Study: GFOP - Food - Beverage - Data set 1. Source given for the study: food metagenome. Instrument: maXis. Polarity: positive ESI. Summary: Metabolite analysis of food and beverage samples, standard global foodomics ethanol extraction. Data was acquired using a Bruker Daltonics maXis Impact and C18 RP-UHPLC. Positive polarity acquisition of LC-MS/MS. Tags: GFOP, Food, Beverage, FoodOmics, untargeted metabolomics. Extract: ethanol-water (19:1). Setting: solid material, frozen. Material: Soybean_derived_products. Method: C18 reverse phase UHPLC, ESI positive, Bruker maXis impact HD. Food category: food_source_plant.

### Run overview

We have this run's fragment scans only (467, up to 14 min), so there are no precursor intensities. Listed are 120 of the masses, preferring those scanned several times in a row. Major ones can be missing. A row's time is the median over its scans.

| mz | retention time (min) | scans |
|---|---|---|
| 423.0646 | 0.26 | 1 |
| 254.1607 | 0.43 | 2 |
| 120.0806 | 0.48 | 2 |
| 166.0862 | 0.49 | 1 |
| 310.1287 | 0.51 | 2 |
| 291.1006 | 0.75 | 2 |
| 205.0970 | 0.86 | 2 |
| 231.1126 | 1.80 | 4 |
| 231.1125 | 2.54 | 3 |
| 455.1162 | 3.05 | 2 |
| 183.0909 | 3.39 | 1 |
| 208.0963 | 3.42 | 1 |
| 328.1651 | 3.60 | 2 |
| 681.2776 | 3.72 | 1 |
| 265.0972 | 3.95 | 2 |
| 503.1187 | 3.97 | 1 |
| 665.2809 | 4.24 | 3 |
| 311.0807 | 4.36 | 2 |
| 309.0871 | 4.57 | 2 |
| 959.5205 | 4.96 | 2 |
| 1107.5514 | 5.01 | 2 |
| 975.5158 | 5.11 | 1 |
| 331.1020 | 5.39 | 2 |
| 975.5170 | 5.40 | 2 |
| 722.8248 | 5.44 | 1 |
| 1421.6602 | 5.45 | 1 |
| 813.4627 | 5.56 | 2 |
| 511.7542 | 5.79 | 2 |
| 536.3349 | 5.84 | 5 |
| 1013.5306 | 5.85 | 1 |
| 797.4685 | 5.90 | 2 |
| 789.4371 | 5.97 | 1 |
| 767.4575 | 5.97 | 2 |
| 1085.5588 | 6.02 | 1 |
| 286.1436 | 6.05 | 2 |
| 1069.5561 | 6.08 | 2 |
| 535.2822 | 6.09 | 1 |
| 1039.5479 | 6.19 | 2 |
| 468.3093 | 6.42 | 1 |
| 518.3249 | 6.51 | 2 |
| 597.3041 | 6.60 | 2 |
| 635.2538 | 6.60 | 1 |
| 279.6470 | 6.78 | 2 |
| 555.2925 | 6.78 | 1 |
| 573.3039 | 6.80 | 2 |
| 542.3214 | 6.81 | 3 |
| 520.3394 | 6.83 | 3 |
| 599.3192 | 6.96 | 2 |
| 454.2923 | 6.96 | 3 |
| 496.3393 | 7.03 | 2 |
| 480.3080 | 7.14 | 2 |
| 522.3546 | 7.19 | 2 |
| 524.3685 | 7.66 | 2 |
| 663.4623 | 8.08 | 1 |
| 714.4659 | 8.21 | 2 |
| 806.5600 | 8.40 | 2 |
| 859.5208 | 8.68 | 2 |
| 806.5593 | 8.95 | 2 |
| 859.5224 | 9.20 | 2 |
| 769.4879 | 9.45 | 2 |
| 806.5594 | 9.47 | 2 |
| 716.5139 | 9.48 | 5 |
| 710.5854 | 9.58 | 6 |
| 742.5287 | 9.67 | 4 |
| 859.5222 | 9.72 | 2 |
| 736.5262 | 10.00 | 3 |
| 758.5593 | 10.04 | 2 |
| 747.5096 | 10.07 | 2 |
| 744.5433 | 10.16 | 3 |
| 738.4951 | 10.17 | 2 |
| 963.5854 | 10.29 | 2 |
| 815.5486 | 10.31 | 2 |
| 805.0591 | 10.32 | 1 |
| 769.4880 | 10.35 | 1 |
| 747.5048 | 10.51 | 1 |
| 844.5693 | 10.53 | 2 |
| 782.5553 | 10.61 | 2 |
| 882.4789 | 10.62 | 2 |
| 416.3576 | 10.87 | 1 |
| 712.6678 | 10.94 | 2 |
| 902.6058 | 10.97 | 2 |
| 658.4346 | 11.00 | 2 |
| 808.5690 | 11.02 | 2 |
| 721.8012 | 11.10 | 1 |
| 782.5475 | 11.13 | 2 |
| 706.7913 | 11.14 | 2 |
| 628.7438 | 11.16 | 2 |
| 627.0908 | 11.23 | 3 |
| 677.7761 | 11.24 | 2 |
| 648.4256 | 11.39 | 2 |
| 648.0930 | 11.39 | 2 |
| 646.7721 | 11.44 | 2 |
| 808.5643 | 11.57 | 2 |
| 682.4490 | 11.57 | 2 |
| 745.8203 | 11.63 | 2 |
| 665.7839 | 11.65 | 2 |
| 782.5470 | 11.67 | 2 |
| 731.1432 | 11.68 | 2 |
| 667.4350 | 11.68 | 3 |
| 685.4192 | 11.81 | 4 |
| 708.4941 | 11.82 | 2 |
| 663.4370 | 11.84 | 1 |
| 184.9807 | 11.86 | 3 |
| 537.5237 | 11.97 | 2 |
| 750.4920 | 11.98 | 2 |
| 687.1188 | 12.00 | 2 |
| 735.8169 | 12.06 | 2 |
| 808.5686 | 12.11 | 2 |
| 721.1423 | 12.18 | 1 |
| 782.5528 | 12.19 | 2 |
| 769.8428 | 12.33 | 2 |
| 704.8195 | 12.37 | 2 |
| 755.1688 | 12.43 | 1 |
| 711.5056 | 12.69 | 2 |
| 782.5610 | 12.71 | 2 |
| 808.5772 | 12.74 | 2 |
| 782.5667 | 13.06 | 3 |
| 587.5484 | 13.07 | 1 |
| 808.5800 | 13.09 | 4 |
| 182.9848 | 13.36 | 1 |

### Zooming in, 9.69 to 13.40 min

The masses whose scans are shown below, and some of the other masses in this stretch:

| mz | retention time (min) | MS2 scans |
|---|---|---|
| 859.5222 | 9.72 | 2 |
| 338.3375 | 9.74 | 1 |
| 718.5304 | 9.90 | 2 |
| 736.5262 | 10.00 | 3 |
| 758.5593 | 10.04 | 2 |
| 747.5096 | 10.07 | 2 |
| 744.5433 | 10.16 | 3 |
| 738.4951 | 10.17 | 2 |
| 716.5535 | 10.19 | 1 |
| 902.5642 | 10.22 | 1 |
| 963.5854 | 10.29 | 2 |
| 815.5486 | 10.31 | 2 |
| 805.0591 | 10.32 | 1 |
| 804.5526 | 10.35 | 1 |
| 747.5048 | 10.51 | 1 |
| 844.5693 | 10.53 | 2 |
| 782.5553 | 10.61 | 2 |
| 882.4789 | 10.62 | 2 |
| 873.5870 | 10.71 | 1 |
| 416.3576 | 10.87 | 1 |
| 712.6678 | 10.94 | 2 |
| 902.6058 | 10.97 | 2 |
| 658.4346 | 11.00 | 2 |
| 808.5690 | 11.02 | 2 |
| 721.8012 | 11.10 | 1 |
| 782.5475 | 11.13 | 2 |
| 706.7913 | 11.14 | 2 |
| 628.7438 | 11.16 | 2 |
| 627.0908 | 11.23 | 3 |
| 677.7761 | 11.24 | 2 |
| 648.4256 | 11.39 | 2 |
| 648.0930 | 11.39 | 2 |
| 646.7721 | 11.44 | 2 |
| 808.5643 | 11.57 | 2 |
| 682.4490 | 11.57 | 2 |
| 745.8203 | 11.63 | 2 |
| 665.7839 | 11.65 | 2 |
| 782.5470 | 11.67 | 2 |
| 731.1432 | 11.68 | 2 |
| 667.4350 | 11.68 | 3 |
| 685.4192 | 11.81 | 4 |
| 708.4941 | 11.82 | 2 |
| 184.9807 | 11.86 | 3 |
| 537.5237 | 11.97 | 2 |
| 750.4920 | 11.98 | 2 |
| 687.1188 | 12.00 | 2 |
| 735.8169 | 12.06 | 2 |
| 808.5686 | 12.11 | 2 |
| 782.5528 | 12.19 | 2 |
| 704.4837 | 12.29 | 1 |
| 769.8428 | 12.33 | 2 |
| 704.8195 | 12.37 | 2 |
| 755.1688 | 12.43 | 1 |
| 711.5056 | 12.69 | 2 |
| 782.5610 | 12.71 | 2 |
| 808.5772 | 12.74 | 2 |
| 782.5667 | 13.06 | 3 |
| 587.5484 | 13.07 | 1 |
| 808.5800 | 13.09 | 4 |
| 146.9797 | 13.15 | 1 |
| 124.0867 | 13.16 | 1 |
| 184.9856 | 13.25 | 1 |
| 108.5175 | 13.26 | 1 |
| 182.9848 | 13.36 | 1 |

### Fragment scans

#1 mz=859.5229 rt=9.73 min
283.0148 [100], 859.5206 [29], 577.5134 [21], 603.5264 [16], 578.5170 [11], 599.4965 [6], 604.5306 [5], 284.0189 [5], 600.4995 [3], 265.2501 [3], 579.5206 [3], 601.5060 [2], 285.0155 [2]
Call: Likely the lipid PI 36:5 (C45H77O13P, [M+H]+). The selected precursor is its M+2 isotope peak. (p = 0.87)

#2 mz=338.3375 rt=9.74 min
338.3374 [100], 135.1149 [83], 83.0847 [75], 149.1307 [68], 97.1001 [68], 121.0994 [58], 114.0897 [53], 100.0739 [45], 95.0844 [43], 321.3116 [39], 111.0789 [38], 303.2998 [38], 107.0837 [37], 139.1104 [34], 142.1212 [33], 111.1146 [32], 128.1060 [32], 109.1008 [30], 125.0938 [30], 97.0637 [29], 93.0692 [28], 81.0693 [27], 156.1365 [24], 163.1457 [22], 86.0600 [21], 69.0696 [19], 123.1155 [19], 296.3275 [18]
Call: Precursor loses H2O + NH3 to 303.2998, C2H2O to 296.3275. By mass alone: 109.1008 C8H13+, 97.1001 C7H13+, 93.0692 C7H9+, 86.0600 C4H8NO+, 83.0847 C6H11+, 81.0693 C6H9+, 69.0696 C5H9+. No confident formula. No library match.

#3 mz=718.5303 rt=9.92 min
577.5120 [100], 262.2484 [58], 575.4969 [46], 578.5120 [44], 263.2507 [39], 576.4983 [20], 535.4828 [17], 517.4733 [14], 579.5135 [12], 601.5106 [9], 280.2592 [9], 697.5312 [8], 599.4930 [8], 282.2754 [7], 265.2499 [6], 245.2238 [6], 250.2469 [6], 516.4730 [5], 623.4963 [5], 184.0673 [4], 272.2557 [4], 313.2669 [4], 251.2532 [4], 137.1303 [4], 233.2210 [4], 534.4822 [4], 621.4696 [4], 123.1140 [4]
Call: Best ion formula, uncertain: C39H75NO8P+. The selected precursor is its M+2 isotope peak. (p = 0.52)

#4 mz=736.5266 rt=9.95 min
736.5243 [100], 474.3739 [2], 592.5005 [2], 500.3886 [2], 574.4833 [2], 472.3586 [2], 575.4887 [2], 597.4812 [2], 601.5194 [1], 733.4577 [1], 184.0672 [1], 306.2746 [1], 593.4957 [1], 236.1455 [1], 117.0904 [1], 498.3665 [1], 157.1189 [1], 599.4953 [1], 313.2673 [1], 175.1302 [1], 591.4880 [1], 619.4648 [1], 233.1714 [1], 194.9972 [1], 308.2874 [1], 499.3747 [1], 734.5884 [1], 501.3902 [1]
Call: Best ion formula, uncertain: C42H75NO7P+. This scan alone may not settle the call.

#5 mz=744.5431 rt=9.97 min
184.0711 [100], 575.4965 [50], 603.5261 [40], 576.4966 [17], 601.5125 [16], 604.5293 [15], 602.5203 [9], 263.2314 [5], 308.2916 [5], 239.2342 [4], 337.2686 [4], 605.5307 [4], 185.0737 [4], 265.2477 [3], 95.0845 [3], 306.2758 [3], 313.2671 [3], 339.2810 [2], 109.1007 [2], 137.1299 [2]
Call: Best ion formula, uncertain: C41H77NO8P+. The selected precursor is its M+2 isotope peak. (p = 0.56)

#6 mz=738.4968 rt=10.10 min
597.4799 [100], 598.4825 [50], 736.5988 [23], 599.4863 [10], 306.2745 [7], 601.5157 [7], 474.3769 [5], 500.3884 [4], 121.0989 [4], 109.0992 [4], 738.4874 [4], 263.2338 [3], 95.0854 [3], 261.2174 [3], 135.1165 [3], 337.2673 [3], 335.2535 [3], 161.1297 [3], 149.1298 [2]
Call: Tentatively the lipid PE 36:6 (C41H70NO8P, [M+H]+). The selected precursor is its M+2 isotope peak. (p = 0.53)

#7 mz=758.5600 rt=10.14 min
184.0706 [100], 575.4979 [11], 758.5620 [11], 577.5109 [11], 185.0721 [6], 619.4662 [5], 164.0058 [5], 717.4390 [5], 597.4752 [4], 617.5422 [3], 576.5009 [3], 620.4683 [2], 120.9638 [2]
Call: Best ion formula, uncertain: C42H79NO8P+. The selected precursor is its M+2 isotope peak.

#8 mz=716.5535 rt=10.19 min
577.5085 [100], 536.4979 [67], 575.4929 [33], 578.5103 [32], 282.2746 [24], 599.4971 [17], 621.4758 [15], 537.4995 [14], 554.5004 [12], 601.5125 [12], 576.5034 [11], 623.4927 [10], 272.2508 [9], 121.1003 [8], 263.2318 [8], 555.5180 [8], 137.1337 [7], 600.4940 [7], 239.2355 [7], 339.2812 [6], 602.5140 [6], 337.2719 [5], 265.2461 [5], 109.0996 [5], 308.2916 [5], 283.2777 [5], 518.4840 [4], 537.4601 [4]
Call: Precursor loses C6H10O5 to 554.5004. By mass alone: 121.1003 C9H13+. No confident formula. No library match.

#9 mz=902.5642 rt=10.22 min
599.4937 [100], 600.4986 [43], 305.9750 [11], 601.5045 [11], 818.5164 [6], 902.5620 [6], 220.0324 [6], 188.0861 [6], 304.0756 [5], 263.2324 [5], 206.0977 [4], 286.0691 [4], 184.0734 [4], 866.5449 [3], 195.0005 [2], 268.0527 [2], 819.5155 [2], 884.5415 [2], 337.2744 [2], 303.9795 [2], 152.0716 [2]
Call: Ion C47H83NO13P+, likely [M+H]+ of C47H82NO13P; structure open. The selected precursor is its M+2 isotope peak. (p = 0.75)

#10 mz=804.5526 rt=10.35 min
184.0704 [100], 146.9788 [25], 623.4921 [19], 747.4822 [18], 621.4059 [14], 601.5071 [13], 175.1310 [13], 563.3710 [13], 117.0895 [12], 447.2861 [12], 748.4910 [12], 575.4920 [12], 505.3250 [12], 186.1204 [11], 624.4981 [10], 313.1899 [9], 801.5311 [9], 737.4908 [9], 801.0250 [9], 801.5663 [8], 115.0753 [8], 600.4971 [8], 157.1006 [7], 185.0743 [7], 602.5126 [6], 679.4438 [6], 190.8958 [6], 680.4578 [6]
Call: The ion is C46H79NO8P+.

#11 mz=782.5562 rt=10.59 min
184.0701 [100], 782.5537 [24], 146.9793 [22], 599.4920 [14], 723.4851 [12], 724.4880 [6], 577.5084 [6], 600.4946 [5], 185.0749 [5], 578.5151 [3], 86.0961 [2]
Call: Best ion formula, uncertain: C44H79NO8P+. The selected precursor is its M+2 isotope peak.

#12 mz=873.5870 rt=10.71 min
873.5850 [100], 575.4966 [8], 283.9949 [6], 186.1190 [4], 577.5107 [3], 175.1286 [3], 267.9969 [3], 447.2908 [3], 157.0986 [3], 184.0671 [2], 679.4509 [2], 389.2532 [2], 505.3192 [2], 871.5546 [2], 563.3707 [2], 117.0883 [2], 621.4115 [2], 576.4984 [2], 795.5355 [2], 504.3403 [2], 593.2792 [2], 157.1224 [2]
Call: Precursor loses C6H6 to 795.5355. By mass alone: 157.1224 C9H17O2+. No confident formula. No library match.

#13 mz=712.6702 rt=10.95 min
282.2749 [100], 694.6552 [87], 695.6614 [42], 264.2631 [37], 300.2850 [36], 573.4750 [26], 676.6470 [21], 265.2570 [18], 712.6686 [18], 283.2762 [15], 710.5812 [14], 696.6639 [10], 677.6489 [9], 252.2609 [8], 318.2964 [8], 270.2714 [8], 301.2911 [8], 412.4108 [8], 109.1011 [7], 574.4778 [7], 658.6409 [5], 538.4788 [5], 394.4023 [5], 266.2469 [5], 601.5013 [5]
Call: Precursor loses 2 H2O to 676.6470. By mass alone: 109.1011 C8H13+. No confident formula. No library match.

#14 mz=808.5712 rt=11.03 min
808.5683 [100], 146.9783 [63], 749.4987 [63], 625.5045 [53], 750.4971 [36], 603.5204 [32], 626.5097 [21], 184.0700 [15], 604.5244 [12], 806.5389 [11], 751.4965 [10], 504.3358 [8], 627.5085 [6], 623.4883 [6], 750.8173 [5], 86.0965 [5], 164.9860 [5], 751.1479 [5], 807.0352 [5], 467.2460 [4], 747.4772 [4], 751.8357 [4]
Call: Best ion formula, uncertain: C46H81NO8P+. The selected precursor is its M+2 isotope peak. (p = 0.53)

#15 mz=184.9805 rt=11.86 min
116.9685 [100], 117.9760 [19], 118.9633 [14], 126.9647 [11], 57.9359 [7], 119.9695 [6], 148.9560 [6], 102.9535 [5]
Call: Likely inorganic or metal-containing ion. (p = 0.80)

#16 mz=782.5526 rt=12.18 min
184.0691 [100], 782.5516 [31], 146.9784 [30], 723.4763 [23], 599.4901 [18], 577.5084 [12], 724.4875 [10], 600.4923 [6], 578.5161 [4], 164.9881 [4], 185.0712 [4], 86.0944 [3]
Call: Best ion formula, uncertain: C42H80NNaO8P+. The selected precursor is its M+2 isotope peak. (p = 0.51)

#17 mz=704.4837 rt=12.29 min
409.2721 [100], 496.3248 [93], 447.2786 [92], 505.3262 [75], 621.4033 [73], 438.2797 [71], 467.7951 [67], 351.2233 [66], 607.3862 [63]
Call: Best ion formula, uncertain: C37H71NO9P+. This scan alone may not settle the call.

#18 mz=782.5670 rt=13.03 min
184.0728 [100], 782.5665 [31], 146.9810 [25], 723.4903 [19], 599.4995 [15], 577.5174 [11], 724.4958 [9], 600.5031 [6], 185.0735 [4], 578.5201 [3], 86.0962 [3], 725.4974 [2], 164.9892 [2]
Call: The ion is C42H82NNaO8P+. (p = 0.97). Class: Glycerophospholipids.
Assigned peaks:
146.9810 = C2H5NaO4P+
723.4903 = C39H73NaO8P+ (C3H9N lost)
782.5665 = precursor

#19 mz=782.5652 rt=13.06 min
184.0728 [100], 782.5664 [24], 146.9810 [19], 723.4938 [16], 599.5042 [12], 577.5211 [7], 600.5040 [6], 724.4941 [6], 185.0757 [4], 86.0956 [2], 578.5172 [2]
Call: The ion is C42H82NNaO8P+. (p = 0.97). Class: Glycerophospholipids.
Assigned peaks:
146.9810 = C2H5NaO4P+
599.5042 = C39H67O4+
723.4938 = C39H73NaO8P+ (C3H9N lost)
782.5664 = precursor

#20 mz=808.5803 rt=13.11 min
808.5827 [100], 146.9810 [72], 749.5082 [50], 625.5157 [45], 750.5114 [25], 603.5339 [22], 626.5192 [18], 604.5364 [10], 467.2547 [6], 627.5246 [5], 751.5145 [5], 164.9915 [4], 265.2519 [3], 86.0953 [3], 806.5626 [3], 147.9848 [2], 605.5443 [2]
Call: Ion C44H84NNaO8P+, likely [M+Na]+ of C44H84NO8P; structure open. (p = 0.71). Class: Glycerophospholipids.
Assigned peaks:
86.0953 = C5H12N+
146.9810 = C2H5NaO4P+
164.9915 = C2H7NaO5P+
265.2519 = C18H33O+
603.5339 = C39H71O4+
749.5082 = C41H75NaO8P+ (C3H9N lost)
808.5827 = precursor

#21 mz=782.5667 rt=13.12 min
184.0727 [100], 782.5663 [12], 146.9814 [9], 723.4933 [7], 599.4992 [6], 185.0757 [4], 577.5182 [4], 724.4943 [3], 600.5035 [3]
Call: C42H82NO8P, seen as [M+Na]+: PC 34:1.
Assigned peaks:
146.9814 = C2H5NaO4P+
577.5182 = C37H69O4+
723.4933 = C39H73NaO8P+ (C3H9N lost)
782.5663 = precursor

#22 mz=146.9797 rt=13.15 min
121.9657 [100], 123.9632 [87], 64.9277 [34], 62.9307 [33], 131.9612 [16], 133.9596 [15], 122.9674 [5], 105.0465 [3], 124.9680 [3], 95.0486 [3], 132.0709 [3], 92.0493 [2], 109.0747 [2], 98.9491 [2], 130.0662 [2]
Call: Likely inorganic or metal-containing ion. (p = 0.80)

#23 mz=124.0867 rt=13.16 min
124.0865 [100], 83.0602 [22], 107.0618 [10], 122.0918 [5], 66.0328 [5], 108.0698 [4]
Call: The ion is C6H10N3+. (p = 1.00).
Assigned peaks:
66.0328 = C4H4N+ (C2H6N2 lost)
83.0602 = C4H7N2+ (C2H3N lost)
124.0865 = precursor

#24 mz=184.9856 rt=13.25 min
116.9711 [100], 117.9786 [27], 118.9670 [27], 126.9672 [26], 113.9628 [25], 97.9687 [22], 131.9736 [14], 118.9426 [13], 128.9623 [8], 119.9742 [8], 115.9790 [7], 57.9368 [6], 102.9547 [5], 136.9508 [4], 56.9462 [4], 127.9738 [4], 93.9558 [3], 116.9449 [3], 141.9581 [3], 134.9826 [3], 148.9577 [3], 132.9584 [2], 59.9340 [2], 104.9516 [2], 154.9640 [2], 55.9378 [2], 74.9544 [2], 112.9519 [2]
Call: Likely inorganic or metal-containing ion. (p = 0.80)

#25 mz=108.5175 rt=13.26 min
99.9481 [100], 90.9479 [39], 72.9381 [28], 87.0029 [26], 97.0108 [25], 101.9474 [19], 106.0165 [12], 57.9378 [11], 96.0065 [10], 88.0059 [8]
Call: Likely inorganic or metal-containing ion. This scan alone may not settle the call. (p = 0.78)

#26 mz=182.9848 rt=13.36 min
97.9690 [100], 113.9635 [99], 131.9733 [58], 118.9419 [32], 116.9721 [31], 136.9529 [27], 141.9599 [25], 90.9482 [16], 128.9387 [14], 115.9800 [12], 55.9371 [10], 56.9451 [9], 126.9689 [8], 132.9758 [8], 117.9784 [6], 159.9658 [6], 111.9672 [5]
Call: Likely inorganic or metal-containing ion. (p = 0.80)

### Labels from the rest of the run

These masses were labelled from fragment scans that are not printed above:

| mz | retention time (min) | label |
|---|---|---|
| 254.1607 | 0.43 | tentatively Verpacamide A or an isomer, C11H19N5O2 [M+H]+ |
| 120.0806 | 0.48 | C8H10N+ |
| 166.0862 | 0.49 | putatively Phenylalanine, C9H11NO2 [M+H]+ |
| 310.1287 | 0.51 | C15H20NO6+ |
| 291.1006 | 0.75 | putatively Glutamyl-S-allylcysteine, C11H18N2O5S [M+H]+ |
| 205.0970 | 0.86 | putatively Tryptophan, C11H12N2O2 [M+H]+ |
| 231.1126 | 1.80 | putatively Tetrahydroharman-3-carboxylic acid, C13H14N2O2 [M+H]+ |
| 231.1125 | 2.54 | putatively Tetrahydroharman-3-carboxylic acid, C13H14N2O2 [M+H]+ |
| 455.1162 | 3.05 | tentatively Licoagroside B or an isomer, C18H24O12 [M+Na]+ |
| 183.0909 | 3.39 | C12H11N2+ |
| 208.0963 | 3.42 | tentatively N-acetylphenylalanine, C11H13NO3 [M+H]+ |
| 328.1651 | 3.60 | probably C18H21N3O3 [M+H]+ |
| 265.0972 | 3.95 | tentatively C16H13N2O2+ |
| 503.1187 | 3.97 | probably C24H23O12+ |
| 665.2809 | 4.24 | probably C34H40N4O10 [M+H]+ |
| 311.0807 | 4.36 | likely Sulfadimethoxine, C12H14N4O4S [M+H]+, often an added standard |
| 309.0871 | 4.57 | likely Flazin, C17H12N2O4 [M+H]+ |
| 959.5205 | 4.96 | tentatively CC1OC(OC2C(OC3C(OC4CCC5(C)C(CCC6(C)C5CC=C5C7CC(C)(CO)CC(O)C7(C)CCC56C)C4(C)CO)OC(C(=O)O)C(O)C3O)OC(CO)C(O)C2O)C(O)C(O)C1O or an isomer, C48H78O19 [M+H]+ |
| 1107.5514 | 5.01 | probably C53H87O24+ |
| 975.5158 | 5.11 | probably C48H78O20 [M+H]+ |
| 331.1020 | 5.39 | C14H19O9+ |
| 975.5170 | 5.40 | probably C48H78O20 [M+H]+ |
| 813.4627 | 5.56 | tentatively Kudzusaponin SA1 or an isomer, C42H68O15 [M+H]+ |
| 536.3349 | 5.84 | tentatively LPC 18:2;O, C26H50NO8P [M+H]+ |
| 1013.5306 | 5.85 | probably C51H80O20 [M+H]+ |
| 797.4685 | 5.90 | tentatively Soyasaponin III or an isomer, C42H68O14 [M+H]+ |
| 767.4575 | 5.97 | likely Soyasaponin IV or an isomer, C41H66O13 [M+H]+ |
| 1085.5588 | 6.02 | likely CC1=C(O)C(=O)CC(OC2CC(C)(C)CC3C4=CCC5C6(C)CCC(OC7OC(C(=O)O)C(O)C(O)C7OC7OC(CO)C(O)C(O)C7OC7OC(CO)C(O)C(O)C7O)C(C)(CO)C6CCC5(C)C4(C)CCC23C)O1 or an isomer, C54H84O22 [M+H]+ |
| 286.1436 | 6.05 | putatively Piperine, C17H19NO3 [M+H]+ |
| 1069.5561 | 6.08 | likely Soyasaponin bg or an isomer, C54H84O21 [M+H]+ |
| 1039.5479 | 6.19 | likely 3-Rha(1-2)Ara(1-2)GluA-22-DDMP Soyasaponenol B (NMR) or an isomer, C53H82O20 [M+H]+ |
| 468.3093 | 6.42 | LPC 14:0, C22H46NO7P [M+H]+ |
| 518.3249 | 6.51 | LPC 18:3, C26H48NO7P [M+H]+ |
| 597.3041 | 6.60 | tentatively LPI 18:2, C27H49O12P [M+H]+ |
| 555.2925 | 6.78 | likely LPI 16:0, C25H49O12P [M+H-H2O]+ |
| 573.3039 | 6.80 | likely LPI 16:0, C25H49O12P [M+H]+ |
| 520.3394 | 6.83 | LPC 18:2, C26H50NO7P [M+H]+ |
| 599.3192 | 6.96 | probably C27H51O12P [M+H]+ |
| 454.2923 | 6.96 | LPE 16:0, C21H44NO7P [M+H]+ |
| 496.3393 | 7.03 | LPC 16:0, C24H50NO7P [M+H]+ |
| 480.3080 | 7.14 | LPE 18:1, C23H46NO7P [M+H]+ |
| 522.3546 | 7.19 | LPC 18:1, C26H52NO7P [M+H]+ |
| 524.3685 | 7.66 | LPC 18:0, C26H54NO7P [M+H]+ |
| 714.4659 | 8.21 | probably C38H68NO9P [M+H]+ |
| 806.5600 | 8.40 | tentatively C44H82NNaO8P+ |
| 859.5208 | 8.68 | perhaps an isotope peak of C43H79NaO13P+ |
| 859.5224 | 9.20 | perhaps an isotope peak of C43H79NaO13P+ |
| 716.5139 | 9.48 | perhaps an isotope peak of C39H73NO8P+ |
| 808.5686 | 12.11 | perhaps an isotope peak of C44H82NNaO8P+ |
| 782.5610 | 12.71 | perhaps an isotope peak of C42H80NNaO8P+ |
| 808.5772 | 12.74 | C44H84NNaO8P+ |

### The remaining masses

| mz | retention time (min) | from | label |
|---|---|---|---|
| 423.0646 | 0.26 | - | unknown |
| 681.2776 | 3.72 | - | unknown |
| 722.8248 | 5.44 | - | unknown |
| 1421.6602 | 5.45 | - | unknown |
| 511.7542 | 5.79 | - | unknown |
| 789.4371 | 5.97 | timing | probably [M+Na]+ of the molecule that gives 767.4575 (likely Soyasaponin IV or an isomer) |
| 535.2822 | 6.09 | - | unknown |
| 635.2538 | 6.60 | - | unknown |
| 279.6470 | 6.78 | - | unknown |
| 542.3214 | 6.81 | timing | probably [M+Na]+ of the molecule that gives 520.3394 (LPC 18:2) |
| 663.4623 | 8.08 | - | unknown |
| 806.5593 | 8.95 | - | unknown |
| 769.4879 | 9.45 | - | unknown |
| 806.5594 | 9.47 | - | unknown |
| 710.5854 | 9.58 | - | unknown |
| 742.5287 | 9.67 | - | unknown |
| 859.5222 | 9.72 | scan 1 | perhaps an isotope peak of C45H78O13P+ |
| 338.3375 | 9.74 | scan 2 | unknown |
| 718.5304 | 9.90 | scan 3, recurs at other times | perhaps an isotope peak of C39H75NO8P+ (perhaps background, or a peak's tail) |
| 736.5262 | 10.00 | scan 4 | tentatively C42H75NO7P+ |
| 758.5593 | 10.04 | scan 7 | perhaps an isotope peak of C42H79NO8P+ |
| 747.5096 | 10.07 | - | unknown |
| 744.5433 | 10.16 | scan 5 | perhaps an isotope peak of C41H77NO8P+ |
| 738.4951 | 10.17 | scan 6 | perhaps an isotope peak of C41H71NO8P+ |
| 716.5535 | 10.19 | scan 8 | unknown |
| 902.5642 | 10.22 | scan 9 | perhaps an isotope peak of C47H83NO13P+ |
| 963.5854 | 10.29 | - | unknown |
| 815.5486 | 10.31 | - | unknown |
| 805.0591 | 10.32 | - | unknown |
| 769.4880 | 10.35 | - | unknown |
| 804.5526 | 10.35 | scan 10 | probably C46H79NO8P+ |
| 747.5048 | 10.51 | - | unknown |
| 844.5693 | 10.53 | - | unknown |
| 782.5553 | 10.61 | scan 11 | perhaps an isotope peak of C44H79NO8P+ |
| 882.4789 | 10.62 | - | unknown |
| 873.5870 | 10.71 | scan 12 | unknown |
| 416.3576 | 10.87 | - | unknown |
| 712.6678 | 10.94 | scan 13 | unknown |
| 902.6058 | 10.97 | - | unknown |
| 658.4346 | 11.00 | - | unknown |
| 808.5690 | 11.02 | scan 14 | perhaps an isotope peak of C46H81NO8P+ |
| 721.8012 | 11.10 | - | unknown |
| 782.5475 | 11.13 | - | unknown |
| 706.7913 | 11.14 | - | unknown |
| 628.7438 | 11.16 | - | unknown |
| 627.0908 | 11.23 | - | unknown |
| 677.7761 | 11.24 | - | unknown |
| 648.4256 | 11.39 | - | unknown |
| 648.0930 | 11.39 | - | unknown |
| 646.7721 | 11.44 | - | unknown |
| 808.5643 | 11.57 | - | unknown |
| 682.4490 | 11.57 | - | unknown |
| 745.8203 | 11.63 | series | likely an ethoxylated polymer, one of a series 44.026 Da apart in neutral mass |
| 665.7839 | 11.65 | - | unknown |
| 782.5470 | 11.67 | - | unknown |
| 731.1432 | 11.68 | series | likely an ethoxylated polymer, one of a series 44.026 Da apart in neutral mass |
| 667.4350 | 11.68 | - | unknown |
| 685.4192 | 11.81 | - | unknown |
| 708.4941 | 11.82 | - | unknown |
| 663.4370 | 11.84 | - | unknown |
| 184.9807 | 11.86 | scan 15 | probably an inorganic or metal-containing ion |
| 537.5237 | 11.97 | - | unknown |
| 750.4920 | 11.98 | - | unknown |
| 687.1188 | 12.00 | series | likely an ethoxylated polymer, one of a series 44.026 Da apart in neutral mass |
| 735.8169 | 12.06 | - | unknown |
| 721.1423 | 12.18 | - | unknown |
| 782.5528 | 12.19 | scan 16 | perhaps an isotope peak of C42H80NNaO8P+ |
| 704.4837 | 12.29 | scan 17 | tentatively C37H71NO9P+ |
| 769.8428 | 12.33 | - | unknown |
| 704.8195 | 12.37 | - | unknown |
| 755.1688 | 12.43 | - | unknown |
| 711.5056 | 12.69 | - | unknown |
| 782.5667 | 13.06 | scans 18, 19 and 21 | putatively PC 34:1, C42H82NO8P [M+Na]+ |
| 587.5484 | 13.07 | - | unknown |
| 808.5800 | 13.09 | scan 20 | probably C44H84NO8P [M+Na]+ |
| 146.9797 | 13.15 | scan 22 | probably an inorganic or metal-containing ion |
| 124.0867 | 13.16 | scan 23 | C6H10N3+ |
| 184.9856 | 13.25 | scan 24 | probably an inorganic or metal-containing ion |
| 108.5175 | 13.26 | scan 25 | probably an inorganic or metal-containing ion |
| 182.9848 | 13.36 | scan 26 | probably an inorganic or metal-containing ion |

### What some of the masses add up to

- At 5.97 min, 2 masses probably come from one molecule, likely Soyasaponin IV or an isomer (C41H66O13): 767.4575 [M+H]+ and 789.4371 [M+Na]+.
- At 6.83 min, 2 masses probably come from one molecule, LPC 18:2 (C26H50NO7P): 520.3394 [M+H]+ and 542.3214 [M+Na]+.